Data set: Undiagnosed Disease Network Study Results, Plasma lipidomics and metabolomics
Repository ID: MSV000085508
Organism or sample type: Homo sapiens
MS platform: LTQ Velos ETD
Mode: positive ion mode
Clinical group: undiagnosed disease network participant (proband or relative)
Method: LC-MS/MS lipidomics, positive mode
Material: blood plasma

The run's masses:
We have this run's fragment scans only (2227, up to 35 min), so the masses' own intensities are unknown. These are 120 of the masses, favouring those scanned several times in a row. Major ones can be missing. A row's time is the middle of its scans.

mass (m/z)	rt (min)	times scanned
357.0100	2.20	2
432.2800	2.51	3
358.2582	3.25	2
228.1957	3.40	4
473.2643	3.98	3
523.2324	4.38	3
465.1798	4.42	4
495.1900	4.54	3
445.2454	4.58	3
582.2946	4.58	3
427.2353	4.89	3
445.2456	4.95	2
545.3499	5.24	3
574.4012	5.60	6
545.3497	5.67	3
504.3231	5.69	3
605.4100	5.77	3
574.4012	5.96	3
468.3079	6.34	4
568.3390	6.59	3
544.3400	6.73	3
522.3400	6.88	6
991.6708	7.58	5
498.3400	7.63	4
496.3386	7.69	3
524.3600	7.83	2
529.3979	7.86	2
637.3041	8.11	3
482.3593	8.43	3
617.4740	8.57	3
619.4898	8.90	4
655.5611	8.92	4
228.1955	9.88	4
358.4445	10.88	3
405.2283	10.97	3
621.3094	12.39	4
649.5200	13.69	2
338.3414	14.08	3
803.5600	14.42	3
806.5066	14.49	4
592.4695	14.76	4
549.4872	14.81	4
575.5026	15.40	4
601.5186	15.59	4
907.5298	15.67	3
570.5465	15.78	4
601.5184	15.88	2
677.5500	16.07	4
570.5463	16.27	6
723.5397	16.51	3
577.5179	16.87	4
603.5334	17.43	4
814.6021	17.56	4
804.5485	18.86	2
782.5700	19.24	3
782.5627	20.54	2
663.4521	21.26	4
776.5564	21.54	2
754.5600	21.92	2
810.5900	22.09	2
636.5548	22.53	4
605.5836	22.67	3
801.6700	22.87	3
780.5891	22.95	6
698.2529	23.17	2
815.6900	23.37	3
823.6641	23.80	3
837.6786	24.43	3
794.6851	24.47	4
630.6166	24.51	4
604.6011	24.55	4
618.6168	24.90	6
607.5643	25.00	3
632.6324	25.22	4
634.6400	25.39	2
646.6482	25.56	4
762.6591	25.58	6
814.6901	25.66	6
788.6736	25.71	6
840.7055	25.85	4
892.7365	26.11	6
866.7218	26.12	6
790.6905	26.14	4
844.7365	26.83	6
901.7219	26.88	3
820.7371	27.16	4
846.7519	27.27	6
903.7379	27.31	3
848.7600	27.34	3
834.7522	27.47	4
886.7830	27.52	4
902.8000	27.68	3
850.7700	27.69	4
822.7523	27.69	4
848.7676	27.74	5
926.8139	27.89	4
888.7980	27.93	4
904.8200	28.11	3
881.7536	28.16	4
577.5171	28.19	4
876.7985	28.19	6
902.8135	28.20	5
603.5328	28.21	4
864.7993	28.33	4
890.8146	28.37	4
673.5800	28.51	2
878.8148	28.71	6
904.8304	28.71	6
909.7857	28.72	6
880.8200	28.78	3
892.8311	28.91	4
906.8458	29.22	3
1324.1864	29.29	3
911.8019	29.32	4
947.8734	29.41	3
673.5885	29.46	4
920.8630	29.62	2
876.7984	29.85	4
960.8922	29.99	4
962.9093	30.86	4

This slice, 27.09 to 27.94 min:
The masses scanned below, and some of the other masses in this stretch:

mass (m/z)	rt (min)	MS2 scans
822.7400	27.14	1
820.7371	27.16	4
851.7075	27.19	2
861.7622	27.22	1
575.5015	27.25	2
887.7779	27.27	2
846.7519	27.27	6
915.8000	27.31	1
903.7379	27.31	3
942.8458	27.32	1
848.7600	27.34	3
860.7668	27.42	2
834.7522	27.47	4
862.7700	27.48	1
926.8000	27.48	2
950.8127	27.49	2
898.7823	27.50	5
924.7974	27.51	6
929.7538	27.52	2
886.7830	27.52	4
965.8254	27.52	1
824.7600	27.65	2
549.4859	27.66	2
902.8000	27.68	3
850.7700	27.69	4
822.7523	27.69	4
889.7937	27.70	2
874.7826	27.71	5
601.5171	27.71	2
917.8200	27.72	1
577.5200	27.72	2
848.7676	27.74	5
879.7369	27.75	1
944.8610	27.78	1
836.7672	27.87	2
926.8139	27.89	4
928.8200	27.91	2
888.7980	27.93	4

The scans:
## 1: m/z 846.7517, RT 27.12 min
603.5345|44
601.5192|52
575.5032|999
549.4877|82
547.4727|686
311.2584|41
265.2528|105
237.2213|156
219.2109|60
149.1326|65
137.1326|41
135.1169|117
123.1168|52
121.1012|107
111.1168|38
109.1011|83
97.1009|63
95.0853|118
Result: Lipid: TG 50:3 (C53H96O6, [M+NH4]+).
Peak assignments:
603.5345 = C39H71O4+
601.5192 = C39H69O4+
575.5032 = C37H67O4+
549.4877 = C35H65O4+
547.4727 = C35H63O4+
311.2584 = C19H35O3+
265.2528 = C18H33O+
237.2213 = C16H29O+
219.2109 = C16H27+
149.1326 = C11H17+
137.1326 = C10H17+
135.1169 = C10H15+
123.1168 = C9H15+
121.1012 = C9H13+
109.1011 = C8H13+
97.1009 = C7H13+
95.0853 = C7H11+

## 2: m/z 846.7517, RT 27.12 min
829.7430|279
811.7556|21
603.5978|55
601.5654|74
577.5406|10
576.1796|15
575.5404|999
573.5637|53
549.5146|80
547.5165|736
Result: Best ion formula, uncertain: C53H100NO6+.

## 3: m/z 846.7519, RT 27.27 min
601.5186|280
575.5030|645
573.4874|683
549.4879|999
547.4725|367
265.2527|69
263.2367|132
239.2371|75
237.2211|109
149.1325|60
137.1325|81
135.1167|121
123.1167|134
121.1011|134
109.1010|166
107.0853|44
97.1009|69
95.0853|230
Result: Lipid: TG 50:3 (C53H96O6, [M+NH4]+). Only the total of carbons and double bonds is known.
Peak assignments:
601.5186 = C39H69O4+
575.5030 = C37H67O4+
573.4874 = C37H65O4+
549.4879 = C35H65O4+
547.4725 = C35H63O4+
265.2527 = C18H33O+
263.2367 = C18H31O+
239.2371 = C16H31O+
237.2211 = C16H29O+
149.1325 = C11H17+
137.1325 = C10H17+
135.1167 = C10H15+
123.1167 = C9H15+
121.1011 = C9H13+
109.1010 = C8H13+
107.0853 = C8H11+
97.1009 = C7H13+
95.0853 = C7H11+

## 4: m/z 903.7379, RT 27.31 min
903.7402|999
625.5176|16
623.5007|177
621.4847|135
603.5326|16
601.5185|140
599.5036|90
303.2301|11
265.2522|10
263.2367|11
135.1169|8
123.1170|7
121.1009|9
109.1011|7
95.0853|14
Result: C57H100NaO6+; most likely C57H100O6 as [M+Na]+. No structure assigned.
Peak assignments:
903.7402 = precursor
599.5036 = C39H67O4+
303.2301 = C18H32NaO2+
265.2522 = C18H33O+
263.2367 = C18H31O+
135.1169 = C10H15+
123.1170 = C9H15+
121.1009 = C9H13+
109.1011 = C8H13+
95.0853 = C7H11+

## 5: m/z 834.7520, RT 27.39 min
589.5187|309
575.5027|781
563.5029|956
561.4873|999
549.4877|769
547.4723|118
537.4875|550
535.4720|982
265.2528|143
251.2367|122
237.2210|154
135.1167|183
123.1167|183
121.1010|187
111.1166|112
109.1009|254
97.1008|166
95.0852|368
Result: Level 3: TG 49:2 | C52H96O6 | [M+NH4]+. Sum composition; the individual chains are not resolved.
Peak assignments:
589.5187 = C38H69O4+
575.5027 = C37H67O4+
563.5029 = C36H67O4+
561.4873 = C36H65O4+
549.4877 = C35H65O4+
547.4723 = C35H63O4+
537.4875 = C34H65O4+
535.4720 = C34H63O4+
265.2528 = C18H33O+
251.2367 = C17H31O+
237.2210 = C16H29O+
135.1167 = C10H15+
123.1167 = C9H15+
121.1010 = C9H13+
111.1166 = C8H15+
109.1009 = C8H13+
97.1008 = C7H13+
95.0852 = C7H11+

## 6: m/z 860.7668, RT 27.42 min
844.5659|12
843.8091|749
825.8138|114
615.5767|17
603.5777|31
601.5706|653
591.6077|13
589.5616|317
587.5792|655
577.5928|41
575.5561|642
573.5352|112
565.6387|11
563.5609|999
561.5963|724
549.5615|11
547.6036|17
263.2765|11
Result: Best ion formula, uncertain: C54H102NO6+.

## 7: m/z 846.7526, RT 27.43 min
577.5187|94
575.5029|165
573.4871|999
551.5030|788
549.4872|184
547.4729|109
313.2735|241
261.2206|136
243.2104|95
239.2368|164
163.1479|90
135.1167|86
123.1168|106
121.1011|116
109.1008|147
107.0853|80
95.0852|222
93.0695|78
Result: Level 3: TG 50:3 | C53H96O6 | [M+NH4]+.
Peak assignments:
577.5187 = C37H69O4+
575.5029 = C37H67O4+
573.4871 = C37H65O4+
551.5030 = C35H67O4+
549.4872 = C35H65O4+
547.4729 = C35H63O4+
313.2735 = C19H37O3+
261.2206 = C18H29O+
243.2104 = C18H27+
239.2368 = C16H31O+
163.1479 = C12H19+
135.1167 = C10H15+
123.1168 = C9H15+
121.1011 = C9H13+
109.1008 = C8H13+
107.0853 = C8H11+
95.0852 = C7H11+
93.0695 = C7H9+

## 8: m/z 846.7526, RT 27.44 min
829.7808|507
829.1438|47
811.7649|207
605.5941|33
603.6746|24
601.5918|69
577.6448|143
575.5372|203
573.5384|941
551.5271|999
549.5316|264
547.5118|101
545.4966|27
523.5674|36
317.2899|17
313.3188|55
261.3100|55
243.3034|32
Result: Best ion formula, uncertain: C53H100NO6+.

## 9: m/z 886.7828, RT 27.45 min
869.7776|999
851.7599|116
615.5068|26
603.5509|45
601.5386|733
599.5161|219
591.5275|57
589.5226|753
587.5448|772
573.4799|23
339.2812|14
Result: Composition C56H104NO6+; not identified further. A better scan would help confirm this.

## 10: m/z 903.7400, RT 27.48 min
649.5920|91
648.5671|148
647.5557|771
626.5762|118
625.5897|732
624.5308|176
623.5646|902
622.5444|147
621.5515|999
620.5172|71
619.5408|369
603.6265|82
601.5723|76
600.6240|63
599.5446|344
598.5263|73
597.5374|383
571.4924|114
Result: Composition C57H100NaO6+; not identified further. Class: Glycerolipids. A better scan would help confirm this.
Peak assignments:
649.5920 = C45H77O2+
647.5557 = C39H76NaO5+
619.5408 = C41H72NaO2+
601.5723 = C44H73+
571.4924 = C34H67O6+

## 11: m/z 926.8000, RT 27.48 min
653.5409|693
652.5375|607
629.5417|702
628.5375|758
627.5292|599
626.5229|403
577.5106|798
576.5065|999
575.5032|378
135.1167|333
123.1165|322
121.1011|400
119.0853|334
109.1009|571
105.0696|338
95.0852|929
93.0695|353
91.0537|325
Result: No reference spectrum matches. No formula scored well. Fragments with one fitting formula: 135.1167 C10H15+, 123.1165 C9H15+, 121.1011 C9H13+, 119.0853 C9H11+, 109.1009 C8H13+, 105.0696 C8H9+, 95.0852 C7H11+, 93.0695 C7H9+, 91.0537 C7H7+. Possible markers: 91.0537 (benzyl or tropylium).

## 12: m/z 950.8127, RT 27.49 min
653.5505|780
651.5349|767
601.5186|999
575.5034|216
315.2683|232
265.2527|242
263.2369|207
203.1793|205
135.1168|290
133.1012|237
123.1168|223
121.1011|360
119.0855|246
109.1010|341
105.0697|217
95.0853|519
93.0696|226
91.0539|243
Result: [M+NH4]+ of TG 58:7, C61H104O6 (rule-based lipid annotation).
Peak assignments:
653.5505 = C43H73O4+
651.5349 = C43H71O4+
601.5186 = C39H69O4+
575.5034 = C37H67O4+
315.2683 = C22H35O+
265.2527 = C18H33O+
263.2369 = C18H31O+
203.1793 = C15H23+
135.1168 = C10H15+
133.1012 = C10H13+
123.1168 = C9H15+
121.1011 = C9H13+
119.0855 = C9H11+
109.1010 = C8H13+
105.0697 = C8H9+
95.0853 = C7H11+
93.0696 = C7H9+
91.0539 = C7H7+

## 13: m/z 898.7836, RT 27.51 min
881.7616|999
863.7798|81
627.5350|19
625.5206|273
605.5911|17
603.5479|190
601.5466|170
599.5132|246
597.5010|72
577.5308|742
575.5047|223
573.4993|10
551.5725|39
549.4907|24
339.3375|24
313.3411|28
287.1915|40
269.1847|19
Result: Composition C57H104NO6+; not identified further. Class: Glycerolipids.
Peak assignments:
881.7616 = C57H101O6+ (NH3 lost)
625.5206 = C41H69O4+
575.5047 = C37H67O4+

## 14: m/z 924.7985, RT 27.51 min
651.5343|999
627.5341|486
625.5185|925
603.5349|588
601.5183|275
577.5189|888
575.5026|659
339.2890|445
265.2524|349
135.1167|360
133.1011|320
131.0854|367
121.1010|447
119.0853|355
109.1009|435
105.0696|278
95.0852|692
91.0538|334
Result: Level 3: TG 56:6 | C59H102O6 | [M+NH4]+. Only the total of carbons and double bonds is known.
Peak assignments:
651.5343 = C43H71O4+
627.5341 = C41H71O4+
625.5185 = C41H69O4+
603.5349 = C39H71O4+
601.5183 = C39H69O4+
577.5189 = C37H69O4+
575.5026 = C37H67O4+
339.2890 = C21H39O3+
265.2524 = C18H33O+
135.1167 = C10H15+
133.1011 = C10H13+
131.0854 = C10H11+
121.1010 = C9H13+
119.0853 = C9H11+
109.1009 = C8H13+
105.0696 = C8H9+
95.0852 = C7H11+
91.0538 = C7H7+

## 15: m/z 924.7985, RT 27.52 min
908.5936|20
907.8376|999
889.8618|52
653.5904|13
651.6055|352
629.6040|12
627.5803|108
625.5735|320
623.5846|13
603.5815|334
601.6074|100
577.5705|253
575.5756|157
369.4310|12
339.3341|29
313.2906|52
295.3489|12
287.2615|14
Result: Best ion formula, uncertain: C59H106NO6+.

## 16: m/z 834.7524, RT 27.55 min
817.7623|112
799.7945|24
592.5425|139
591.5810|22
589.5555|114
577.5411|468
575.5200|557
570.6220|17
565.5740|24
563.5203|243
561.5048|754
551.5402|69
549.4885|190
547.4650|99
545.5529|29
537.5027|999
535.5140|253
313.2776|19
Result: Best ion formula, uncertain: C52H100NO6+. A better scan would help confirm this.

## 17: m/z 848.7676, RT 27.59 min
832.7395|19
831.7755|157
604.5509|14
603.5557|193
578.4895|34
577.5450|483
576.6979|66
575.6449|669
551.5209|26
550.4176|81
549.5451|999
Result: Composition C53H102NO6+; not identified further. A better scan would help confirm this.

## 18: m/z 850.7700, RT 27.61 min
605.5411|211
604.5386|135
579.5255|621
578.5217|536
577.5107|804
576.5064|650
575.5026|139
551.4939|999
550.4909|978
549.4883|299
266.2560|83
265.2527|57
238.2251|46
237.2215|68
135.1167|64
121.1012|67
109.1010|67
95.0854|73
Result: Best ion formula, uncertain: C53H102NO6+. What was isolated is the M+2 isotope of that ion.

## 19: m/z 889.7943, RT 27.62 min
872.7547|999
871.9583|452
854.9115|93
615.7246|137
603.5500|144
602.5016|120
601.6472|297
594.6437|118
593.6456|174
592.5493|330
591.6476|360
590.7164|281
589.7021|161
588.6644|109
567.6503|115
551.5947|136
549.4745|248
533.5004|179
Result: Best ion formula, uncertain: C55H105N2O6+. Another ion of the same compound would help confirm this.

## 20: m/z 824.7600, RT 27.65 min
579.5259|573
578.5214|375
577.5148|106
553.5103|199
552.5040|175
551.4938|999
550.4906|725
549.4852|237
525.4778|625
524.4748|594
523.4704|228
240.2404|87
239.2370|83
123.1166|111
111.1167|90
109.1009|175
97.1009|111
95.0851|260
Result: Best ion formula, uncertain: C51H100NO6+. What was isolated is the M+2 isotope of that ion.

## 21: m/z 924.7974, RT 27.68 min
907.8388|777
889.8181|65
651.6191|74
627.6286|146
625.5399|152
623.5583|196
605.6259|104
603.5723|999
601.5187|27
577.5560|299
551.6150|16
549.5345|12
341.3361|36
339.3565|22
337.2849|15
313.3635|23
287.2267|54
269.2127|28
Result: Best ion formula, uncertain: C59H106NO6+.
Peak assignments:
627.6286 = C40H83O4+
625.5399 = C38H73O6+
623.5583 = C39H75O5+
603.5723 = C40H75O3+
577.5560 = C38H73O3+

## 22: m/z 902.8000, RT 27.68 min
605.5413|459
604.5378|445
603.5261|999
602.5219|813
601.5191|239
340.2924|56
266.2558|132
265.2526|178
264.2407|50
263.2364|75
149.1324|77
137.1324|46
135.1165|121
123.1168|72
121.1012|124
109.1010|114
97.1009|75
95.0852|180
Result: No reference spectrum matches. No formula scored well. Fragments with one fitting formula: 149.1324 C11H17+, 135.1165 C10H15+, 123.1168 C9H15+, 121.1012 C9H13+, 109.1010 C8H13+, 97.1009 C7H13+, 95.0852 C7H11+.

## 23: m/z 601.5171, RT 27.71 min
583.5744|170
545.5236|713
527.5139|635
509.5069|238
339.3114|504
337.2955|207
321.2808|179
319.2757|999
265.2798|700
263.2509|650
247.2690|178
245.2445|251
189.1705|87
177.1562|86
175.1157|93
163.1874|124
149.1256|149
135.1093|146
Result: Best ion formula, uncertain: C39H69O4+. Much of the strong signal is not assigned to this ion.

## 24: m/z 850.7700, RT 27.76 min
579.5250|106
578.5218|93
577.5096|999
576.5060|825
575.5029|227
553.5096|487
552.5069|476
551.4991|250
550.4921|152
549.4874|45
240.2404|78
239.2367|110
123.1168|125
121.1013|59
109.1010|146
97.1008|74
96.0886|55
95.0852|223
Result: Composition C53H102NO6+; not identified further. What was isolated is the M+2 isotope of that ion.

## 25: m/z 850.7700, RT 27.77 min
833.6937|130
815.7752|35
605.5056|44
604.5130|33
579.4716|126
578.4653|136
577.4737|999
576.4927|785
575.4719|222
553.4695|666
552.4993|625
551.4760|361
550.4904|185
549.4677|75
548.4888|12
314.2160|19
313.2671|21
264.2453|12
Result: Best ion formula, uncertain: C53H102NO6+. What was isolated is the M+2 isotope of that ion.

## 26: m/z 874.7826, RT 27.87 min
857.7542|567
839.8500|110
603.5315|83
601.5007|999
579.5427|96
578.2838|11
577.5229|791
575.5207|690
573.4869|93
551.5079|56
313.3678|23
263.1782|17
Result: Best ion formula, uncertain: C55H104NO6+.

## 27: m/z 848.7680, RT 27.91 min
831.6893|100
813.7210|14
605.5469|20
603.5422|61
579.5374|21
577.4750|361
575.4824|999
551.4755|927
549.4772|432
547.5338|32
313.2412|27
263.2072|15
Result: Composition C53H102NO6+; not identified further. A better scan would help confirm this. Much of the strong signal is not assigned to this ion.

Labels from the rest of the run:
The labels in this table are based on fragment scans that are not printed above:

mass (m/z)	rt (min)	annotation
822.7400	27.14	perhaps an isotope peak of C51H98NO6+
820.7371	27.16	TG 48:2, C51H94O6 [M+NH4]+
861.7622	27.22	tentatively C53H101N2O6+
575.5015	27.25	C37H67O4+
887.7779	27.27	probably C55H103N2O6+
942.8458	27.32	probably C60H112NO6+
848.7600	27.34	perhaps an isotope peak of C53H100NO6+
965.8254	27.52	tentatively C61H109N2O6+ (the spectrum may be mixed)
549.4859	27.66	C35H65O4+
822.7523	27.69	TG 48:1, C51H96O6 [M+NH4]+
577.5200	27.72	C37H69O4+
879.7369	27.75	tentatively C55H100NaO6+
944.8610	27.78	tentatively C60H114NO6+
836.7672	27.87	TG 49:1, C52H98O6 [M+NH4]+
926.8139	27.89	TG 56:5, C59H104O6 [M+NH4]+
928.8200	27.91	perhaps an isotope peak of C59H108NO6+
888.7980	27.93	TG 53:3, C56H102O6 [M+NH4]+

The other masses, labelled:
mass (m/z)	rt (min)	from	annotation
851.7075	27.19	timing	probably [M+Na]+ of the molecule that gives 846.7519 (TG 50:3)
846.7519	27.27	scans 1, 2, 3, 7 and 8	TG 50:3, C53H96O6 [M+NH4]+
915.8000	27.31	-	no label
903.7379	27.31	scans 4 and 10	probably C57H100O6 [M+Na]+
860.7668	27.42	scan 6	tentatively C54H102NO6+
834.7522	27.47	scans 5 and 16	TG 49:2, C52H96O6 [M+NH4]+
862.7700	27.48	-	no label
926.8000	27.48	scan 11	no label
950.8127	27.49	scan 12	TG 58:7, C61H104O6 [M+NH4]+
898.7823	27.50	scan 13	C57H104NO6+
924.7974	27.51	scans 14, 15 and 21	TG 56:6, C59H102O6 [M+NH4]+
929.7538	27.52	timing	probably [M+Na]+ of the molecule that gives 924.7974 (TG 56:6)
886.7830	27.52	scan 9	probably C56H104NO6+
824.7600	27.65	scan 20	perhaps an isotope peak of C51H100NO6+
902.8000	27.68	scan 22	no label
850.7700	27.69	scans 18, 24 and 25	perhaps an isotope peak of C53H102NO6+
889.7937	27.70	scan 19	tentatively C55H105N2O6+
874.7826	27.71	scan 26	tentatively C55H104NO6+
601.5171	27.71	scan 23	tentatively C39H69O4+ (the spectrum may be mixed)
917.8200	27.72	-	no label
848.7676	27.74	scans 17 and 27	probably C53H102NO6+

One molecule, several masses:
- At 27.27 min, 2 masses probably come from one molecule, TG 50:3 (C53H96O6): 846.7519 [M+NH4]+ and 851.7075 [M+Na]+.
- At 27.51 min, 2 masses probably come from one molecule, TG 56:6 (C59H102O6): 924.7974 [M+NH4]+ and 929.7538 [M+Na]+.